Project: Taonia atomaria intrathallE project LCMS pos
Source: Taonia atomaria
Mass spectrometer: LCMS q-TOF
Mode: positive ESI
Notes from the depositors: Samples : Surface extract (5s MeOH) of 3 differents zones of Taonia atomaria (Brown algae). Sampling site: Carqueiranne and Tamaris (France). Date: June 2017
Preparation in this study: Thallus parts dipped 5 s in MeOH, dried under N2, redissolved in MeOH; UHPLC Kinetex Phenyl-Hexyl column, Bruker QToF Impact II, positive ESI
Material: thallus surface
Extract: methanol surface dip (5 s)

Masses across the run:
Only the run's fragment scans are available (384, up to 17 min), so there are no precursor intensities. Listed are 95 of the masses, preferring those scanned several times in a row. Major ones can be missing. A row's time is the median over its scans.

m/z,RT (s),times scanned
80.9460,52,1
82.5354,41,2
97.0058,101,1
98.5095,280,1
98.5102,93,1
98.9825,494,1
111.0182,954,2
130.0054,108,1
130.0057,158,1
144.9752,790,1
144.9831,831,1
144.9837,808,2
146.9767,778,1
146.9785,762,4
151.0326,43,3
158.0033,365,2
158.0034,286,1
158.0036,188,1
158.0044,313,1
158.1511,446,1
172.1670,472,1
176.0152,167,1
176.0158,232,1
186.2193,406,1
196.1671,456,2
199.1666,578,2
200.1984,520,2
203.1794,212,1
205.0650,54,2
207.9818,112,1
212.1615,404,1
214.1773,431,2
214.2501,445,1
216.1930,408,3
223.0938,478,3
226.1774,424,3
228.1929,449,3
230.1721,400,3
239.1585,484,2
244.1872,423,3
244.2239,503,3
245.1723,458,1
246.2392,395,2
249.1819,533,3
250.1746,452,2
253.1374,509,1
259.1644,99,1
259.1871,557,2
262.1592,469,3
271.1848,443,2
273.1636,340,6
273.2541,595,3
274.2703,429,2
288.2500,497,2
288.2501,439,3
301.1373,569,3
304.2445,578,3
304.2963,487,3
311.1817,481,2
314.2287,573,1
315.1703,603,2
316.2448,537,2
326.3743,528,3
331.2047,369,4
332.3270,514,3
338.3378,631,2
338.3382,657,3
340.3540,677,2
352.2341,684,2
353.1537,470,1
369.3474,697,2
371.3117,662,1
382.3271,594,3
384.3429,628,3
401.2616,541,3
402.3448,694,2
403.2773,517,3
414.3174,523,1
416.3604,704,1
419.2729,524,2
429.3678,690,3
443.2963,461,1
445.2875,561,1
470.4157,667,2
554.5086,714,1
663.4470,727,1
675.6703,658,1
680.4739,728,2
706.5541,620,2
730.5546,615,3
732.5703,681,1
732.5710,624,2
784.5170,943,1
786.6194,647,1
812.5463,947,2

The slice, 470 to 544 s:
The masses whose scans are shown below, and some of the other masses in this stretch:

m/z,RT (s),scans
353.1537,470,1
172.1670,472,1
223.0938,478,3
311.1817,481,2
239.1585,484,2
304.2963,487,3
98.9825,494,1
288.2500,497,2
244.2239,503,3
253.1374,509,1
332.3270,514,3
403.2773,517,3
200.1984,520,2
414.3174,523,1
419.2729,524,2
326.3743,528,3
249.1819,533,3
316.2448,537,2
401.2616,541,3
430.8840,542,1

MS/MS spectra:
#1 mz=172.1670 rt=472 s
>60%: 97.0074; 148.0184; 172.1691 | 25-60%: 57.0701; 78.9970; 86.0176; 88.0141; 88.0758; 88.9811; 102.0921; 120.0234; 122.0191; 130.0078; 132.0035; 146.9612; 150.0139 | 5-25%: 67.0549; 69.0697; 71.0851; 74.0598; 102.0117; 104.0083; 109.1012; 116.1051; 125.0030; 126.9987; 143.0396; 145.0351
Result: Likely formula C10H21NO ([M+H]+, ion C10H22NO+). Some main peaks are unassigned, so the spectrum may be mixed.

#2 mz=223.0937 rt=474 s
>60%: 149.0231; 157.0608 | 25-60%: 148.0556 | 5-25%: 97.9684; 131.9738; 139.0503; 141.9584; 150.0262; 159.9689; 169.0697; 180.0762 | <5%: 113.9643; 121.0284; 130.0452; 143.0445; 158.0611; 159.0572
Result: Tentatively Diethyl phthalate, CCOC(=O)c1ccccc1C(=O)OCC (C12H14O4, [M+H]+). Some main peaks are unassigned, so the spectrum may be mixed.

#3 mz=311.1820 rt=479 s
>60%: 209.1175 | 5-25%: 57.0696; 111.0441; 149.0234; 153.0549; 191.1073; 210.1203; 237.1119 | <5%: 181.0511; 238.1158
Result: Likely formula C17H26O5 ([M+H]+, ion C17H27O5+). (p = 0.87).
Annotated peaks: 57.0696 C4H9+; 111.0441 C6H7O2+; 149.0234 C8H5O3+; 153.0549 C8H9O3+ (C9H18O2 lost); 191.1073 C12H15O2+ (C5H12O3 lost); 209.1175 C12H17O3+ (C5H10O2 lost); 237.1119 C13H17O4+ (C4H10O lost)

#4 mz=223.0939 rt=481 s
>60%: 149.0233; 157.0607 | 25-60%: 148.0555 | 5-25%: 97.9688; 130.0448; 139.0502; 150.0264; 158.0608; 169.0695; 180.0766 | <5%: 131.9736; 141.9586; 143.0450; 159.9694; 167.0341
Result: Ion formula C12H15O4+; adduct and structure open. Some main peaks are unassigned, so the spectrum may be mixed.

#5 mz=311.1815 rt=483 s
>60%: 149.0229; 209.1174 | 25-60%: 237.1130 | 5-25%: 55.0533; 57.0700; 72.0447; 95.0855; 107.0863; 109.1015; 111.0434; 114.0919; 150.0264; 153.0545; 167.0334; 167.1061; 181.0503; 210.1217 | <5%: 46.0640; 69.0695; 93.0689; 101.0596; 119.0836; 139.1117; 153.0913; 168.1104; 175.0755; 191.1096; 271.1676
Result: Likely formula C17H26O5 ([M+H]+, ion C17H27O5+). A better scan would help confirm this. (p = 0.84).
Annotated peaks: 55.0533 C4H7+; 57.0700 C4H9+; 69.0695 C5H9+; 95.0855 C7H11+; 101.0596 C5H9O2+; 107.0863 C8H11+; 109.1015 C8H13+; 111.0434 C6H7O2+; 139.1117 C9H15O+ (C8H12O4 lost); 149.0229 C8H5O3+; 153.0545 C8H9O3+ (C9H18O2 lost); 153.0913 C9H13O2+ (C8H14O3 lost); 167.0334 C8H7O4+ (C9H20O lost); 167.1061 C10H15O2+ (C7H12O3 lost); 181.0503 C9H9O4+ (C8H18O lost); 209.1174 C12H17O3+ (C5H10O2 lost); 237.1130 C13H17O4+ (C4H10O lost)

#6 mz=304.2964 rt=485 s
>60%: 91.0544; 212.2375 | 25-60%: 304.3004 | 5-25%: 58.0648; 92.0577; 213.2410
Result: [M]+ of C21H38N: Benzododecinium, CCCCCCCCCCCC[N+](C)(C)Cc1ccccc1, or an isomer much like it. (p = 0.95).
Annotated peaks: 58.0648 C3H8N+; 91.0544 C7H7+; 212.2375 C14H30N+ (C7H8 lost); 304.3004 C21H38N+ (precursor)

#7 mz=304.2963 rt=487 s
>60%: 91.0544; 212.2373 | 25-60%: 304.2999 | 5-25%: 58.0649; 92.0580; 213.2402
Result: [M]+ of C21H38N: Benzododecinium, CCCCCCCCCCCC[N+](C)(C)Cc1ccccc1, or an isomer much like it. (p = 0.96). Class: Benzene and substituted derivatives.
Annotated peaks: 58.0649 C3H8N+; 91.0544 C7H7+; 212.2373 C14H30N+ (C7H8 lost); 304.2999 C21H38N+ (precursor)

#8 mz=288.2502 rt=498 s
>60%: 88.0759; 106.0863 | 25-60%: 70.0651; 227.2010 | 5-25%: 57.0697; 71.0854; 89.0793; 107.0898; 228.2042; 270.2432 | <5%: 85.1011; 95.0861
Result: [M+H]+ of C16H33NO3: Lauryl diethanolamide, CCCCCCCCCCCC(=O)N(CCO)CCO, or an isomer much like it. (p = 0.96).
Annotated peaks: 57.0697 C4H9+; 70.0651 C4H8N+; 71.0854 C5H11+; 85.1011 C6H13+; 88.0759 C4H10NO+; 95.0861 C7H11+; 106.0863 C4H12NO2+ (C12H22O lost); 227.2010 C14H27O2+ (C2H7NO lost); 270.2432 C16H32NO2+ (H2O lost)
Possible structures for C16H33NO3 [M+H]+ (probability): 15% Lauryl diethanolamide, CCCCCCCCCCCC(=O)N(CCO)CCO; 85% other

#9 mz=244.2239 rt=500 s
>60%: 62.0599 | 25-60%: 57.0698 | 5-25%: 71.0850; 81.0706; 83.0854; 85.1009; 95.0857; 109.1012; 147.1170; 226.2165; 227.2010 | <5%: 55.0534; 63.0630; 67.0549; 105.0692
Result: Likely N-lauroylethanolamine, CCCCCCCCCCCC(=O)NCCO or a close isomer (C14H29NO2, [M+H]+). (p = 0.89).
Annotated peaks: 55.0534 C4H7+ (C10H23NO2 lost); 57.0698 C4H9+ (C10H21NO2 lost); 62.0599 C2H8NO+ (C12H22O lost); 67.0549 C5H7+; 71.0850 C5H11+ (C9H19NO2 lost); 81.0706 C6H9+; 83.0854 C6H11+ (C8H19NO2 lost); 85.1009 C6H13+ (C8H17NO2 lost); 95.0857 C7H11+; 109.1012 C8H13+; 226.2165 C14H28NO+ (H2O lost); 227.2010 C14H27O2+ (NH3 lost)

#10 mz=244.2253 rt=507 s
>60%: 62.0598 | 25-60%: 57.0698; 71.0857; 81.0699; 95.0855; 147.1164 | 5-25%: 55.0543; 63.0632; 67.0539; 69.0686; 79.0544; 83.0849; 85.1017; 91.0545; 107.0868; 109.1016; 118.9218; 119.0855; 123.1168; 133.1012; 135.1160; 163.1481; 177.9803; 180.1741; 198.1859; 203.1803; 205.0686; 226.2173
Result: Likely N-lauroylethanolamine, CCCCCCCCCCCC(=O)NCCO or a close isomer (C14H29NO2, [M+H]+). (p = 0.78).
Annotated peaks: 55.0543 C4H7+ (C10H23NO2 lost); 57.0698 C4H9+ (C10H21NO2 lost); 62.0598 C2H8NO+ (C12H22O lost); 67.0539 C5H7+; 71.0857 C5H11+ (C9H19NO2 lost); 79.0544 C6H7+; 81.0699 C6H9+; 83.0849 C6H11+ (C8H19NO2 lost); 85.1017 C6H13+ (C8H17NO2 lost); 91.0545 C7H7+; 95.0855 C7H11+; 109.1016 C8H13+; 119.0855 C9H11+; 123.1168 C9H15+; 133.1012 C10H13+; 163.1481 C12H19+; 180.1741 C12H22N+; 198.1859 C12H24NO+ (C2H6O lost); 226.2173 C14H28NO+ (H2O lost)

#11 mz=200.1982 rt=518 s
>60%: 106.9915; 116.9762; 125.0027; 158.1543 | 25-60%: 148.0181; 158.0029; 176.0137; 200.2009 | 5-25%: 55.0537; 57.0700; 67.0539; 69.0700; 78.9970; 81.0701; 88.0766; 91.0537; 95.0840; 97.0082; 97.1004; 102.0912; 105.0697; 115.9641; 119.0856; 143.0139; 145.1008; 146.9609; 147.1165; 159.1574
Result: Tentative composition C12H26NO+. Some main peaks are unassigned, so the spectrum may be mixed.

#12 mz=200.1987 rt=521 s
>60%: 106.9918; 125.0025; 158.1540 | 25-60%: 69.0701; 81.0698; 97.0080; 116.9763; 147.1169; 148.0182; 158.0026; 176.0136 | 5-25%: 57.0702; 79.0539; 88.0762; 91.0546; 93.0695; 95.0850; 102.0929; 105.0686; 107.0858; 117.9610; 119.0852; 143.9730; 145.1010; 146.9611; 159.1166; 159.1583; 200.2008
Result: Tentative composition C12H26NO+. Some main peaks are unassigned, so the spectrum may be mixed.

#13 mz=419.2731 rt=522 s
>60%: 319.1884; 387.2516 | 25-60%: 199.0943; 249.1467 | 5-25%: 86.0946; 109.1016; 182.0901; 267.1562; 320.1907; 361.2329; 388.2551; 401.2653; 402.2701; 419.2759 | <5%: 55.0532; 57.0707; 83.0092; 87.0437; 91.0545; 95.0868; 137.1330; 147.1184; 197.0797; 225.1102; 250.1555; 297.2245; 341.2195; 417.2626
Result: Tentative composition C23H40NaO5+. This ion alone may not settle the call. (p = 0.70).
Annotated peaks: 55.0532 C4H7+; 57.0707 C4H9+; 87.0437 C4H7O2+; 91.0545 C7H7+; 109.1016 C8H13+; 137.1330 C10H17+; 199.0943 C8H16NaO4+; 225.1102 C10H18NaO4+ (C13H22O lost); 249.1467 C13H22NaO3+ (C10H18O2 lost); 267.1562 C13H24NaO4+ (C10H16O lost); 319.1884 C17H28NaO4+ (C6H12O lost); 387.2516 C22H36NaO4+ (CH4O lost); 401.2653 C23H38NaO4+ (H2O lost); 419.2759 C23H40NaO5+ (precursor)

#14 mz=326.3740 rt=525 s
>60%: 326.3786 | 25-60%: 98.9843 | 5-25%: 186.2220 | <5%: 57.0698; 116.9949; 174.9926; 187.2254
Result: Tentative composition C22H48N+. A better scan would help confirm this.

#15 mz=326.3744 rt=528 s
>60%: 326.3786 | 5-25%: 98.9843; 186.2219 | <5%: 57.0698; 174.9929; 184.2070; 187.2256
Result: Tentative composition C22H48N+. A better scan would help confirm this.

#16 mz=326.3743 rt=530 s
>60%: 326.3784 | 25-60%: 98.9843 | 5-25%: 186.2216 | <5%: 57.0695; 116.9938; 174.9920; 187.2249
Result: Tentative composition C22H48N+. A better scan would help confirm this.

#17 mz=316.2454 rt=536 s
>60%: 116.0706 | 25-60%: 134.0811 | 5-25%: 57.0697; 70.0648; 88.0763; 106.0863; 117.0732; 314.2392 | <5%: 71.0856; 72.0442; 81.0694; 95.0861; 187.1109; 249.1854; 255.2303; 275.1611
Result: Ion formula C17H34NO4+; adduct and structure open. (p = 1.00).
Annotated peaks: 57.0697 C4H9+; 70.0648 C4H8N+; 72.0442 C3H6NO+; 81.0694 C6H9+; 88.0763 C4H10NO+; 95.0861 C7H11+; 106.0863 C4H12NO2+; 116.0706 C5H10NO2+; 134.0811 C5H12NO3+ (C12H22O lost)

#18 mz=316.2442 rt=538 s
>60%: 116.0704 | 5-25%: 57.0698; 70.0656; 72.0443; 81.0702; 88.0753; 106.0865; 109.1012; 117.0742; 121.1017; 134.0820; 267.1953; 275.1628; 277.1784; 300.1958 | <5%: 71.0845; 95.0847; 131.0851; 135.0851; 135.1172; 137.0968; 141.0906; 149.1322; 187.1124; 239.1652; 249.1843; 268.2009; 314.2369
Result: Ion formula C17H34NO4+; adduct and structure open. (p = 0.98). Class: Fatty Acyls. A better scan would help confirm this.
Annotated peaks: 57.0698 C4H9+; 70.0656 C4H8N+; 72.0443 C3H6NO+; 81.0702 C6H9+; 88.0753 C4H10NO+; 106.0865 C4H12NO2+; 109.1012 C8H13+; 116.0704 C5H10NO2+; 121.1017 C9H13+; 131.0851 C10H11+; 134.0820 C5H12NO3+ (C12H22O lost); 137.0968 C9H13O+; 149.1322 C11H17+; 267.1953 C16H27O3+

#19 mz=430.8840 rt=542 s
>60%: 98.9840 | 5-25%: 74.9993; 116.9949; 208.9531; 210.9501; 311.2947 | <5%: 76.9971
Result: Likely inorganic or metal-containing ion. (p = 0.80)

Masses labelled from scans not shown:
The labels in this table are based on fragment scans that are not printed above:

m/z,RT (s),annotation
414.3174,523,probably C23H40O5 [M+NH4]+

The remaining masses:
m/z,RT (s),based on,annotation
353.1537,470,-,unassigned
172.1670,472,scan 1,probably C10H21NO [M+H]+ (the spectrum may be mixed)
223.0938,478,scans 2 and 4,"tentatively Diethyl phthalate, C12H14O4 [M+H]+ (the spectrum may be mixed), usually a lab contaminant"
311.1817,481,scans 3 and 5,probably C17H26O5 [M+H]+
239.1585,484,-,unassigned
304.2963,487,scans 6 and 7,"Benzododecinium or an isomer, C21H38N [M]+, usually a lab contaminant"
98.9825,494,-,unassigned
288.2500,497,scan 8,"Lauryl diethanolamide or an isomer, C16H33NO3 [M+H]+, usually a lab contaminant"
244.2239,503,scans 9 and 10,"likely N-lauroylethanolamine or an isomer, C14H29NO2 [M+H]+"
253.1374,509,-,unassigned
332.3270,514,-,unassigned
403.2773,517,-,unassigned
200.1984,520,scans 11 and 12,tentatively C12H26NO+ (the spectrum may be mixed)
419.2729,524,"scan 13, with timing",probably [M+Na]+ of the molecule that gives 414.3174 (C23H40O5)
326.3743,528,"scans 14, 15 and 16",tentatively C22H48N+
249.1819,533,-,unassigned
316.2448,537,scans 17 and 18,C17H34NO4+
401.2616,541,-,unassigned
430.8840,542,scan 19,probably an inorganic or metal-containing ion

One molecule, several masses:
- At 523 s, 2 masses probably come from one molecule, C23H40O5: 414.3174 [M+NH4]+ and 419.2729 [M+Na]+.